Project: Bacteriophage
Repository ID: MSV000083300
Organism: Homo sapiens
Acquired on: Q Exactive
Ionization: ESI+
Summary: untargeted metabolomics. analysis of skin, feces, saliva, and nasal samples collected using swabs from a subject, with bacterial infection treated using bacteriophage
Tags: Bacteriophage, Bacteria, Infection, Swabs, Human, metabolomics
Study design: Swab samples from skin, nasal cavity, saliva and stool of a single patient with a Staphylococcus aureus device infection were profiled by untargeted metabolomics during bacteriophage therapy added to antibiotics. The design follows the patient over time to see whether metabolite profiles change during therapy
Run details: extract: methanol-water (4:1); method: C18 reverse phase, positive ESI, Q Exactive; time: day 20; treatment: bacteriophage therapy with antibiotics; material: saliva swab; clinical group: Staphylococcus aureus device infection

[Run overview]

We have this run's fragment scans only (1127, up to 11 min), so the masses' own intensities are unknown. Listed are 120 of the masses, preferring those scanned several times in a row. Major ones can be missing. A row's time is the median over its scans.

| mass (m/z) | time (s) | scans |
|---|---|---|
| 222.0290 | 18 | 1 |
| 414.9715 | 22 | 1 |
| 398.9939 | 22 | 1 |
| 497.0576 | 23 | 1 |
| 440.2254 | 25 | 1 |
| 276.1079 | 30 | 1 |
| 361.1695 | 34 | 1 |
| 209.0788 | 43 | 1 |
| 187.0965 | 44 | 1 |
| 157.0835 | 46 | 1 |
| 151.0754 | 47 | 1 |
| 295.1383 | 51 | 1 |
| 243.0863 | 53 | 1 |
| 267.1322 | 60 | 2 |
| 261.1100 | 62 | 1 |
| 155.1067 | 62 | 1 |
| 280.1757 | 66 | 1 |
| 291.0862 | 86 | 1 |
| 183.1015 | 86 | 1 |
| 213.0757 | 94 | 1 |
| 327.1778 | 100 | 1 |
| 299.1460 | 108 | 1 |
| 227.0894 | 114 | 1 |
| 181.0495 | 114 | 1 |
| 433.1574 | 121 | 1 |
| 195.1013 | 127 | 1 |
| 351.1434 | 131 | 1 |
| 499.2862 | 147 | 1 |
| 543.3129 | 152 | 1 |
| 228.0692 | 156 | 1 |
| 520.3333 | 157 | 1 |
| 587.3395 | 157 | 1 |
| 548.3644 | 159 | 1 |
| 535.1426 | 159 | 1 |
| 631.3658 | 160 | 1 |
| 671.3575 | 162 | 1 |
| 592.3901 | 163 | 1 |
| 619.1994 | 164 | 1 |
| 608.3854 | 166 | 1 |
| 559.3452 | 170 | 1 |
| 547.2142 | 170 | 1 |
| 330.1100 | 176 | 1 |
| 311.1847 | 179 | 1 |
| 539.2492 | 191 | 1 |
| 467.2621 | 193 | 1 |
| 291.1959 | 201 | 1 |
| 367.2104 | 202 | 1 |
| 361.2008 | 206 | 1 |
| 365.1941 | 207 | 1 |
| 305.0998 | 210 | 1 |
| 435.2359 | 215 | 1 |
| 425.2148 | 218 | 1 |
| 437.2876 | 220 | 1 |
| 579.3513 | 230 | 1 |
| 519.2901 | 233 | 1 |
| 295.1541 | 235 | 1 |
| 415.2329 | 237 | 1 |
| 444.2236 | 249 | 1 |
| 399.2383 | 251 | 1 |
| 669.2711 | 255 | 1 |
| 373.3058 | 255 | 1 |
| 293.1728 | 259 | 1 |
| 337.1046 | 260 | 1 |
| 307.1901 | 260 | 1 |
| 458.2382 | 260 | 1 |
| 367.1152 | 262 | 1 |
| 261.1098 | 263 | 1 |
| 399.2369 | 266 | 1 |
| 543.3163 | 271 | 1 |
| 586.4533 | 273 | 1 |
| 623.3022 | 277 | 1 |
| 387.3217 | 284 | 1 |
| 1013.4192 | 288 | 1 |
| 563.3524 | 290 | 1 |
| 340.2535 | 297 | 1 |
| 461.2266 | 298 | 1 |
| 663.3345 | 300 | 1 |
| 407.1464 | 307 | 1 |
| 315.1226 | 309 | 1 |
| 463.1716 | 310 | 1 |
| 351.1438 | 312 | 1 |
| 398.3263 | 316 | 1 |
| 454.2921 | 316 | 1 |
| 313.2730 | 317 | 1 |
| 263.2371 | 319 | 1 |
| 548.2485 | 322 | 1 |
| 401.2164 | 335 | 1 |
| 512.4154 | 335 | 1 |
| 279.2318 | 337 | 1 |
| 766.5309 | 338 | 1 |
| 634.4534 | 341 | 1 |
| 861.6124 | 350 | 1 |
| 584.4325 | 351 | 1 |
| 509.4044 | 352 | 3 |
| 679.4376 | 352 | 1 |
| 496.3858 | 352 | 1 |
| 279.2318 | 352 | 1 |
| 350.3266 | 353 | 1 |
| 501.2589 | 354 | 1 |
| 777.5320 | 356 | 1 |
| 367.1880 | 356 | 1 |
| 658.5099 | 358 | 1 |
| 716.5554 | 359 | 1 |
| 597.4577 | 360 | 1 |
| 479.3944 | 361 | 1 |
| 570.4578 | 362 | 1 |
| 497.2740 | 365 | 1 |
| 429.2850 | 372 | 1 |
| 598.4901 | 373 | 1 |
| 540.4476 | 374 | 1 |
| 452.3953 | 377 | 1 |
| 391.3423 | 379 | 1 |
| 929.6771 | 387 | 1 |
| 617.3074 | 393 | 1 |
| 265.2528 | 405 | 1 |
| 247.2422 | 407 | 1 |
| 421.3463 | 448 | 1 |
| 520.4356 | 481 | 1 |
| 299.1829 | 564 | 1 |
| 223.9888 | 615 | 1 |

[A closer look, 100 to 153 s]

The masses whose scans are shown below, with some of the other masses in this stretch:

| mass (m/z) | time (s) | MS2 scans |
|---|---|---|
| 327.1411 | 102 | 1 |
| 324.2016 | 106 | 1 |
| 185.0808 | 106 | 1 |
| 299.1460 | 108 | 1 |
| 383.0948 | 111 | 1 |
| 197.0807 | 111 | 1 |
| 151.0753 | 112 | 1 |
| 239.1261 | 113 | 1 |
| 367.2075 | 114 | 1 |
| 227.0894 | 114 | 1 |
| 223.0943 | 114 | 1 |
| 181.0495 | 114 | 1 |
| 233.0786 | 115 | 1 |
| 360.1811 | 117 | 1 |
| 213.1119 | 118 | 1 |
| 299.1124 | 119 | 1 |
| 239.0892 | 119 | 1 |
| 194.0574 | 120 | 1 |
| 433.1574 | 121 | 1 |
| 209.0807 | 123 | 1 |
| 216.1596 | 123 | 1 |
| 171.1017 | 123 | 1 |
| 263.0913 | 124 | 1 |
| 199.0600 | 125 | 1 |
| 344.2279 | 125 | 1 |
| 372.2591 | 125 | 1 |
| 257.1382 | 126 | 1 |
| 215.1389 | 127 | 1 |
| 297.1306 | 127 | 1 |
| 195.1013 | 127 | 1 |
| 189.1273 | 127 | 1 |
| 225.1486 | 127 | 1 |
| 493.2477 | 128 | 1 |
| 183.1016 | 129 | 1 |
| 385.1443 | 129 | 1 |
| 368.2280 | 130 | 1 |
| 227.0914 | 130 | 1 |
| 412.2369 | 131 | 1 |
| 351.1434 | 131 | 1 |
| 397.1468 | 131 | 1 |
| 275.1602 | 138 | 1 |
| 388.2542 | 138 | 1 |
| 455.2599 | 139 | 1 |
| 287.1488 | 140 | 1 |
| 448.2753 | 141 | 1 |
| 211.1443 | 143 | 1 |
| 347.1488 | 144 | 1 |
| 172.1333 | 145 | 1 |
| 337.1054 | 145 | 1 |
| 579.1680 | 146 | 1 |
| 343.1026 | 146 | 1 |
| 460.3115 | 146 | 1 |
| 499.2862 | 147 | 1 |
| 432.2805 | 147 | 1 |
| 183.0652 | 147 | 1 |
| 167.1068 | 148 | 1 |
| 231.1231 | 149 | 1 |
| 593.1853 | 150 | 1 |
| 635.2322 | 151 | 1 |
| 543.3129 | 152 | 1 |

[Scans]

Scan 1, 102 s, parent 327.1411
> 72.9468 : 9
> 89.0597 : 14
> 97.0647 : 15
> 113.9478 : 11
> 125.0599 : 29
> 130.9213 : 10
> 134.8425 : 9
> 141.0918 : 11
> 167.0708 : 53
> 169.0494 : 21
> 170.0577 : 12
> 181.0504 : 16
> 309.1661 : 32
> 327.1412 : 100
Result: By mass alone: 125.0599 C7H9O2+, 97.0647 C6H9O+, 89.0597 C4H9O2+. Often a marker: 89.0597 (polyethylene glycol unit); isomers are possible. Formula: undetermined. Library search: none.

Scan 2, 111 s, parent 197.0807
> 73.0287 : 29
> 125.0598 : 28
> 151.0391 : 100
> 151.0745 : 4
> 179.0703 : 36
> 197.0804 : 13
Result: [M+H]+ of C10H12O4; best candidate, uncertain: beta-Hydroxypropiovanillone, COc1cc(C(=O)CCO)ccc1O.
Structure candidates for C10H12O4 [M+H]+, most likely first: beta-Hydroxypropiovanillone, COc1cc(C(=O)CCO)ccc1O 58%; 3-hydroxy-1-(3-hydroxy-4-methoxyphenyl)propan-1-one, COc1ccc(C(=O)CCO)cc1O 3%; other 39%
Peak assignments: 197.0804 precursor; 179.0703 C10H11O3+; 151.0391 C8H7O3+; 125.0598 C7H9O2+; 73.0287 C3H5O2+

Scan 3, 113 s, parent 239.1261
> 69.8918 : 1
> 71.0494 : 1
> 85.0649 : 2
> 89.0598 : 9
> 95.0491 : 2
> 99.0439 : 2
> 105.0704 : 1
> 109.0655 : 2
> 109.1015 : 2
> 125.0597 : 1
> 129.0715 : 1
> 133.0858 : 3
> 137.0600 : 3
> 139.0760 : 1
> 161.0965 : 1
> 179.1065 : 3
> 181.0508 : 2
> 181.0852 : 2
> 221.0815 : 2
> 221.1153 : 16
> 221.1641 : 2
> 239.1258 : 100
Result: Ion C11H20NaO4+, likely [M+Na]+ of C11H20O4; structure open. This scan alone may not settle the call.
Peak assignments: 239.1258 precursor; 221.1153 C11H18NaO3+; 179.1065 C11H15O2+; 161.0965 C11H13O+; 139.0760 C8H11O2+; 137.0600 C8H9O2+; 133.0858 C6H13O3+; 125.0597 C7H9O2+; 109.1015 C8H13+; 109.0655 C7H9O+; 105.0704 C8H9+; 99.0439 C5H7O2+; 95.0491 C6H7O+; 89.0598 C4H9O2+; 85.0649 C5H9O+; 71.0494 C4H7O+

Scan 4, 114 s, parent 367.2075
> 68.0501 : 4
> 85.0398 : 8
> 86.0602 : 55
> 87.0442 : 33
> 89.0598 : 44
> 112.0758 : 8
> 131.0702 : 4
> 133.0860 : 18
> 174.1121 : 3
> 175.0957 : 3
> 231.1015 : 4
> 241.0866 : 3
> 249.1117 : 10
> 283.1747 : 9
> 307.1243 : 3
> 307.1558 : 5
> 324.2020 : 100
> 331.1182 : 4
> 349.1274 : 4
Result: Losses from the precursor: HNCO to 324.2020. By mass alone: 133.0860 C6H13O3+, 112.0758 C6H10NO+, 89.0598 C4H9O2+, 87.0442 C4H7O2+, 86.0602 C4H8NO+, 85.0398 C3H5N2O+. Often a marker: 133.0860 (polyethylene glycol unit), 89.0598 (polyethylene glycol unit); isomers are possible. Formula candidates: C15H31N2O8+ 0.36. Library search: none.

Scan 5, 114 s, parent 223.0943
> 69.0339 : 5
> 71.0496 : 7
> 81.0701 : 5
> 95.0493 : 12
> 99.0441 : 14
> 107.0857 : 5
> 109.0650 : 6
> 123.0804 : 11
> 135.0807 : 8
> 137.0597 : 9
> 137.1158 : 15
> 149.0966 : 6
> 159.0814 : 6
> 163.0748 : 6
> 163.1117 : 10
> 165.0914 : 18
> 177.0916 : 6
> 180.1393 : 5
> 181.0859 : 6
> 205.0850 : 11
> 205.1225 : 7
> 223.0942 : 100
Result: Ion C10H16NaO4+, likely [M+Na]+ of C10H16O4; structure open.
Peak assignments: 223.0942 precursor; 181.0859 C10H13O3+; 165.0914 C10H13O2+; 163.0748 C10H11O2+; 149.0966 C10H13O+; 137.0597 C8H9O2+; 135.0807 C9H11O+; 123.0804 C8H11O+; 109.0650 C7H9O+; 107.0857 C8H11+; 99.0441 C5H7O2+; 95.0493 C6H7O+; 81.0701 C6H9+; 71.0496 C4H7O+; 69.0339 C4H5O+

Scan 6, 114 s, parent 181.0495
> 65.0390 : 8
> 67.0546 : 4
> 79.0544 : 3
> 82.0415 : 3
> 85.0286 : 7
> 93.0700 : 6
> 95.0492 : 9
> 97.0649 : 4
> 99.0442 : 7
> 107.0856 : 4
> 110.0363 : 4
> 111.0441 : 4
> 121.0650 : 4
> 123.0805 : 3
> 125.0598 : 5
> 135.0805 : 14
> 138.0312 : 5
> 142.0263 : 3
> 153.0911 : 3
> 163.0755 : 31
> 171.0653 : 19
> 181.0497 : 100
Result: The ion is C9H9O4+.

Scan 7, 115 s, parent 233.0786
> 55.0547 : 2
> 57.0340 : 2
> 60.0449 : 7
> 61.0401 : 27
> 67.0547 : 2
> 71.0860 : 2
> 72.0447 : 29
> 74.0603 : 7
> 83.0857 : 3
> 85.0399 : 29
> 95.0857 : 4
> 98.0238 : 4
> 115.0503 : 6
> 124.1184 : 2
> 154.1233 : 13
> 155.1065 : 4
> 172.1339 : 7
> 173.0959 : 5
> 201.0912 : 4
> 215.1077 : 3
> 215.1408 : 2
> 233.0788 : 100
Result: Best ion formula, uncertain: C11H14NaO4+. This spectrum alone may not be enough to confirm it.

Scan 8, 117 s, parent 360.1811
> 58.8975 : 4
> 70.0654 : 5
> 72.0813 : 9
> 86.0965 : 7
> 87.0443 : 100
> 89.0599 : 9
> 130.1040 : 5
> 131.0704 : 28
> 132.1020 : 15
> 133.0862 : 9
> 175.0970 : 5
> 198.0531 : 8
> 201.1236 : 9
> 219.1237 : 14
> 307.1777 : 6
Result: Formula candidates: C20H26NO5+ 0.82. If C20H26NO5+: assigned ions: 219.1237 C10H19O5+, 175.0970 C8H15O4+, 132.1020 C6H14NO2+, 131.0704 C6H11O3+, 87.0443 C4H7O2+, 86.0965 C5H12N+, 72.0813 C4H10N+, 70.0654 C4H8N+. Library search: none.

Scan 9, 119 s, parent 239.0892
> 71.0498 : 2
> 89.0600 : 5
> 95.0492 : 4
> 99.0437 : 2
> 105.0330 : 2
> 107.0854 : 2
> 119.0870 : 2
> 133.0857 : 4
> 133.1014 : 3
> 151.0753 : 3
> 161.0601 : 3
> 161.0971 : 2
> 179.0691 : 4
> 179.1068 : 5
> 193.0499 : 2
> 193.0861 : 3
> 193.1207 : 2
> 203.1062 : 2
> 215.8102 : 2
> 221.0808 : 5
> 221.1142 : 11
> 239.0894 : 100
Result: The ion is C10H16NaO5+. This scan alone may not settle the call.

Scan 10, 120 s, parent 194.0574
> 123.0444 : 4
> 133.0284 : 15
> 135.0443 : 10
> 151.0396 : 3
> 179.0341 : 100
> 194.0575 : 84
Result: Reads as calcium adduct ion (CaC4H14N2O4+).

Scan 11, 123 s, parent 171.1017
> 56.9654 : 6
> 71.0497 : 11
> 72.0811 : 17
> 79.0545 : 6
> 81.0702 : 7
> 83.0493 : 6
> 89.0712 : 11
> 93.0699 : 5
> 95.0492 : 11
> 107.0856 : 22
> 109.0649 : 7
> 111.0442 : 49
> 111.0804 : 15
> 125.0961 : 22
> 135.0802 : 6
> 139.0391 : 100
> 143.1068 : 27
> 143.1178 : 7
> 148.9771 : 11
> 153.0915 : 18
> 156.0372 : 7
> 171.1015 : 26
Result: Ion C9H15O3+, likely [M+H]+ of C9H14O3; structure open.
Peak assignments: 171.1015 precursor; 153.0915 C9H13O2+; 143.1068 C8H15O2+; 135.0802 C9H11O+; 125.0961 C8H13O+; 111.0804 C7H11O+; 111.0442 C6H7O2+; 109.0649 C7H9O+; 107.0856 C8H11+; 95.0492 C6H7O+; 93.0699 C7H9+; 83.0493 C5H7O+; 81.0702 C6H9+; 79.0545 C6H7+; 71.0497 C4H7O+

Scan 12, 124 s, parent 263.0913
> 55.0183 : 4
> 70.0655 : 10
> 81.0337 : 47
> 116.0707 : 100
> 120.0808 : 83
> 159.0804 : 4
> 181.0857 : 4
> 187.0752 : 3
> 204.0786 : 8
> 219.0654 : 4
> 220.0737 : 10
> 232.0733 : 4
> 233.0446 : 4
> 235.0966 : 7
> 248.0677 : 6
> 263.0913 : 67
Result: By mass alone: 120.0808 C8H10N+, 116.0707 C5H10NO2+, 81.0337 C5H5O+, 70.0655 C4H8N+. Often a marker: 120.0808 (phenylalanine immonium); isomers are possible. Formula: undetermined. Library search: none.

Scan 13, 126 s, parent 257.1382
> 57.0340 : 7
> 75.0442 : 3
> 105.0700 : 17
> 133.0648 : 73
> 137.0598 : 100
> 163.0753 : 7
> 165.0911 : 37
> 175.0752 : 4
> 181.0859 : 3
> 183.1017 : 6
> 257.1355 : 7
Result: [M+H]+ of C13H20O5; best candidate, uncertain: 2-[4-(3-Hydroxypropyl)-2-methoxyphenoxy]-1,3-propanediol, COc1cc(CCCO)ccc1OC(CO)CO.
Structure candidates for C13H20O5 [M+H]+, most likely first: 2-[4-(3-Hydroxypropyl)-2-methoxyphenoxy]-1,3-propanediol, COc1cc(CCCO)ccc1OC(CO)CO 65%; other 35%
Peak assignments: 257.1355 precursor; 183.1017 C10H15O3+; 175.0752 C11H11O2+; 165.0911 C10H13O2+; 163.0753 C10H11O2+; 137.0598 C8H9O2+; 133.0648 C9H9O+; 105.0700 C8H9+; 57.0340 C3H5O+

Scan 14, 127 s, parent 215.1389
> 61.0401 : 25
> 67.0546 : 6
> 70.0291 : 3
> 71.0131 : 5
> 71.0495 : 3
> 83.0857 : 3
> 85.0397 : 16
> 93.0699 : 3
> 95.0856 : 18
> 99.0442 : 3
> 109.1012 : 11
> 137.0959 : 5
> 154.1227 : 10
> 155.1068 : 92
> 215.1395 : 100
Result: [M+H]+ of C10H18N2O3; best candidate, uncertain: Dethiobiotin, CC1NC(=O)NC1CCCCCC(=O)O.
Structure candidates for C10H18N2O3 [M+H]+, most likely first: Dethiobiotin, CC1NC(=O)NC1CCCCCC(=O)O 59%; other 41%
Peak assignments: 215.1395 precursor; 155.1068 C9H15O2+; 154.1227 C9H16NO+; 137.0959 C9H13O+; 109.1012 C8H13+; 95.0856 C7H11+; 85.0397 C3H5N2O+; 71.0131 C3H3O2+; 67.0546 C5H7+

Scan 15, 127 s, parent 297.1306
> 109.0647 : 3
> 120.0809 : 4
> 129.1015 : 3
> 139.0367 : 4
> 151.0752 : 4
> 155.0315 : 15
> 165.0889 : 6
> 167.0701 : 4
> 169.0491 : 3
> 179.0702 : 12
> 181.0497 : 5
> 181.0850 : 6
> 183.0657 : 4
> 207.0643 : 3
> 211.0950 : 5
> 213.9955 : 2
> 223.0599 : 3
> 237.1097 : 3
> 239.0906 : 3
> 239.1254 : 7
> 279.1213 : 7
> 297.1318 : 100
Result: Losses from the precursor: H2O to 279.1213, C2H4O2 to 237.1097, C5H8O4 to 165.0889. By mass alone: 120.0809 C8H10N+, 109.0647 C7H9O+. Often a marker: 120.0809 (phenylalanine immonium); isomers are possible. Formula: undetermined. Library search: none.

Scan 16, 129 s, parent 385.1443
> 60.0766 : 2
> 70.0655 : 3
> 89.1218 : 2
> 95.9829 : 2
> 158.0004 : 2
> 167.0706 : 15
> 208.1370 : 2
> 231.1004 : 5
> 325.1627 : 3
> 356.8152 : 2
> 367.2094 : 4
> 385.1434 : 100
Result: By mass alone: 167.0706 C9H11O3+, 70.0655 C4H8N+. Often a marker: 70.0655 (proline immonium); isomers are possible. Formula: undetermined. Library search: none.

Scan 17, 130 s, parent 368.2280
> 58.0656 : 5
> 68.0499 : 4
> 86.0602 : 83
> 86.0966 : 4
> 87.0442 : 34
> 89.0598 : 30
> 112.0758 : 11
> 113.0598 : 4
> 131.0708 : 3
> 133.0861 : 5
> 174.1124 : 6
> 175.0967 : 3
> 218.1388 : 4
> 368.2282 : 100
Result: Best ion formula, uncertain: C16H34NO8+.
Structure candidates for C16H33NO8 [M+H]+, most likely first: NCCCC(=O)OCCOCCOCCOCCOCCOCCO 23%; CC(=O)NCCOCCOCCOCCOCCOCCOCCO (in silico) 5%; other 72%
Peak assignments: 368.2282 precursor; 218.1388 C10H20NO4+; 174.1124 C8H16NO3+; 133.0861 C6H13O3+; 113.0598 C6H9O2+; 112.0758 C6H10NO+; 89.0598 C4H9O2+; 87.0442 C4H7O2+; 86.0966 C5H12N+; 86.0602 C4H8NO+; 68.0499 C4H6N+; 58.0656 C3H8N+

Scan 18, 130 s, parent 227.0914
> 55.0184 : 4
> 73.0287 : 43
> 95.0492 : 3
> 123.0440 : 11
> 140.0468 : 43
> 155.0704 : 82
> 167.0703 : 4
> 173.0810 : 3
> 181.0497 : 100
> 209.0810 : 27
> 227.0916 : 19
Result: Likely COc1cc(C(=O)CCO)cc(OC)c1O (C11H14O5, [M+H]+). Class: Organooxygen compounds.
Structure candidates for C11H14O5 [M+H]+, most likely first: COc1cc(C(=O)CCO)cc(OC)c1O 73%; other 27%
Peak assignments: 227.0916 precursor; 209.0810 C11H13O4+; 181.0497 C9H9O4+; 167.0703 C9H11O3+; 155.0704 C8H11O3+ (*c1cc(OC)c(O)c(OC)c1); 140.0468 C7H8O3+•; 123.0440 C7H7O2+; 73.0287 C3H5O2+; 55.0184 C3H3O+

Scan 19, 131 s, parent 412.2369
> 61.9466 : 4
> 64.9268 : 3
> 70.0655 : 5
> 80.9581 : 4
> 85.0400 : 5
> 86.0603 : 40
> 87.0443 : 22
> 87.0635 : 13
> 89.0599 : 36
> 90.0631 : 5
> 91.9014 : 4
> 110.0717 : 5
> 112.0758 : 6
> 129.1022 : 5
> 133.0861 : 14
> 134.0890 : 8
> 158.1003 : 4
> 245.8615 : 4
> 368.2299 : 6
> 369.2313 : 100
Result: Losses from the precursor: HNCO to 369.2313. By mass alone: 133.0861 C6H13O3+, 129.1022 C6H13N2O+, 112.0758 C6H10NO+, 89.0599 C4H9O2+, 87.0443 C4H7O2+, 86.0603 C4H8NO+, 85.0400 C3H5N2O+, 70.0655 C4H8N+. Often a marker: 89.0599 (polyethylene glycol unit); isomers are possible. Formula: undetermined. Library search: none.

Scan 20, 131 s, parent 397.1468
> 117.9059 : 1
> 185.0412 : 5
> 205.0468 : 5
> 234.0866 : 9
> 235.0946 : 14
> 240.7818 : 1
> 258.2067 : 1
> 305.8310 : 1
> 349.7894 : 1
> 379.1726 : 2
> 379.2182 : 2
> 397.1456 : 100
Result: Best ion formula, uncertain: C17H26NaO9+. This scan alone may not settle the call.
Structure candidates for C17H26O9 [M+Na]+, most likely first: Dihydrosyringin, COc1cc(CCCO)cc(OC)c1OC1OC(CO)C(O)C(O)C1O 18%; other 82%
Peak assignments: 397.1456 precursor; 235.0946 C11H16NaO4+; 234.0866 C11H15NaO4+•; 205.0468 C9H10NaO4+; 185.0412 C6H10NaO5+

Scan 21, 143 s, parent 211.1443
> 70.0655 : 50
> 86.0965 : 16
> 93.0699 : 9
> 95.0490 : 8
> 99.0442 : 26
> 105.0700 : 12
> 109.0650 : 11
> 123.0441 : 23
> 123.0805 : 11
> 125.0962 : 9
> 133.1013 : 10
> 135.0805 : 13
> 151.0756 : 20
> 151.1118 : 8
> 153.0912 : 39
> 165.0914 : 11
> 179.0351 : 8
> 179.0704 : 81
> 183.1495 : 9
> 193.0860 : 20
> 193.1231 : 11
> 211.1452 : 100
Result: Best ion formula, uncertain: C11H19N2O2+.
Structure candidates for C11H18N2O2 [M+H]+, most likely first: Cyclo(proline-leucine), CC(C)CC1NC(=O)C2CCCN2C1=O 10%; other 90%
Peak assignments: 211.1452 precursor; 183.1495 C10H19N2O+; 165.0914 C10H13O2+; 153.0912 C9H13O2+; 151.1118 C10H15O+; 151.0756 C9H11O2+; 135.0805 C9H11O+; 133.1013 C10H13+; 125.0962 C8H13O+; 123.0805 C8H11O+; 123.0441 C7H7O2+; 109.0650 C7H9O+; 105.0700 C8H9+; 99.0442 C5H7O2+; 95.0490 C6H7O+; 93.0699 C7H9+; 86.0965 C5H12N+; 70.0655 C4H8N+

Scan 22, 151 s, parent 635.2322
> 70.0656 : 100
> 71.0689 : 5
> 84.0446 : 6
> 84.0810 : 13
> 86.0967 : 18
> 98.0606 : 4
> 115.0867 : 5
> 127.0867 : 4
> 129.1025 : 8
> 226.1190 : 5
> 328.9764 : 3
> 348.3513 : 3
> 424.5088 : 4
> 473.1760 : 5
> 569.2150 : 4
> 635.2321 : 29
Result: By mass alone: 129.1025 C6H13N2O+, 86.0967 C5H12N+, 84.0810 C5H10N+, 84.0446 C4H6NO+, 70.0656 C4H8N+. Often a marker: 86.0967 (leucine or isoleucine immonium), 70.0656 (proline immonium); isomers are possible. Formula: undetermined. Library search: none.

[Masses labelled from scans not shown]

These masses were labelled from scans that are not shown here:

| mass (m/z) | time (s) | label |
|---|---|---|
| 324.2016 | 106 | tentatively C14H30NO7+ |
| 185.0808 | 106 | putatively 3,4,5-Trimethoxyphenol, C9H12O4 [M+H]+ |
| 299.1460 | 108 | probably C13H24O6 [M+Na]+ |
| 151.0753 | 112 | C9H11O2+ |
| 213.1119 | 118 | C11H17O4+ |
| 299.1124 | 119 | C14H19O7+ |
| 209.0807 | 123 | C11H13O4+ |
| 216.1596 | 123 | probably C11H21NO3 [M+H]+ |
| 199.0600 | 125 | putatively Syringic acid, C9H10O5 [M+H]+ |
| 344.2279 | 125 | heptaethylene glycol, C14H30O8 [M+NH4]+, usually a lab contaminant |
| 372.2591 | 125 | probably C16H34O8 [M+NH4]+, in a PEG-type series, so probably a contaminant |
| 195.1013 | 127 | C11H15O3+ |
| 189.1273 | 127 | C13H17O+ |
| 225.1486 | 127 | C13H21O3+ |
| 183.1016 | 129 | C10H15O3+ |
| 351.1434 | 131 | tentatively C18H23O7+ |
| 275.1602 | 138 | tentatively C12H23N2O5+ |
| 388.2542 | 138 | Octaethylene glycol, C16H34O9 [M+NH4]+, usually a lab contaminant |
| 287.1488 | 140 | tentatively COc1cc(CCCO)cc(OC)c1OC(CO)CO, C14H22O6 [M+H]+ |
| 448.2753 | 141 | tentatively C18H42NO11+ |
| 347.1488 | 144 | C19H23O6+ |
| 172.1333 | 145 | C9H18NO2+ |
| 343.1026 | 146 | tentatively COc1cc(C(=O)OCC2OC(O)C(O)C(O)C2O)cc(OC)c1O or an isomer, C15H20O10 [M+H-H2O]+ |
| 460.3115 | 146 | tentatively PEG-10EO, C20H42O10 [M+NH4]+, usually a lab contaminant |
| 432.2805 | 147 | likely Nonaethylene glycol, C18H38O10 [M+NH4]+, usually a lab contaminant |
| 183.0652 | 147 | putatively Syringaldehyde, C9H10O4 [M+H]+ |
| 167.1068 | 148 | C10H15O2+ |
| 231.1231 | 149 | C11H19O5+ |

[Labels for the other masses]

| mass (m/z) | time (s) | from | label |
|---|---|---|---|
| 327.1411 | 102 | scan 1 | unknown |
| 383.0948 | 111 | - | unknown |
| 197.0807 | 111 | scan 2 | tentatively beta-Hydroxypropiovanillone, C10H12O4 [M+H]+ |
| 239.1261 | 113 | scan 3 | probably C11H20O4 [M+Na]+ |
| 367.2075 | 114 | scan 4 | unknown |
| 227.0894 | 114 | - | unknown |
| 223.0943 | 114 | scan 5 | probably C10H16O4 [M+Na]+ |
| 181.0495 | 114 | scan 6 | probably C9H9O4+ |
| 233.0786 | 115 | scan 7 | tentatively C11H14NaO4+ |
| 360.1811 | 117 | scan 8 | unknown |
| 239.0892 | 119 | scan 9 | probably C10H16NaO5+ |
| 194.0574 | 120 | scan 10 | probably a calcium adduct ion |
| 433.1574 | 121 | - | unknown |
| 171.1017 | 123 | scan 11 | probably C9H14O3 [M+H]+ |
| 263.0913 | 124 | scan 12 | unknown |
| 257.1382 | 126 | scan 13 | tentatively 2-[4-(3-Hydroxypropyl)-2-methoxyphenoxy]-1,3-propanediol, C13H20O5 [M+H]+ |
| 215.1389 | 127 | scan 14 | tentatively Dethiobiotin, C10H18N2O3 [M+H]+ |
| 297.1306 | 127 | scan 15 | unknown |
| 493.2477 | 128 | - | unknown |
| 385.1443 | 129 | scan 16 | unknown |
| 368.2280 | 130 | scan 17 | tentatively C16H34NO8+ |
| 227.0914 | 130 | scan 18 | likely COc1cc(C(=O)CCO)cc(OC)c1O, C11H14O5 [M+H]+ |
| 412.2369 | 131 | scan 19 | unknown |
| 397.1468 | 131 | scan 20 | tentatively C17H26NaO9+ |
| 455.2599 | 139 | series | likely an ethoxylated polymer, one of a series 44.026 Da apart in neutral mass |
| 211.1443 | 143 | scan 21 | tentatively C11H19N2O2+ |
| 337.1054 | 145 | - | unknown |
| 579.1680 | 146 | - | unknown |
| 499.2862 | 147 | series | likely an ethoxylated polymer, one of a series 44.026 Da apart in neutral mass |
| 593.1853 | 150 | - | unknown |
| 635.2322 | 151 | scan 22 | unknown |
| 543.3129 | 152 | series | likely an ethoxylated polymer, one of a series 44.026 Da apart in neutral mass |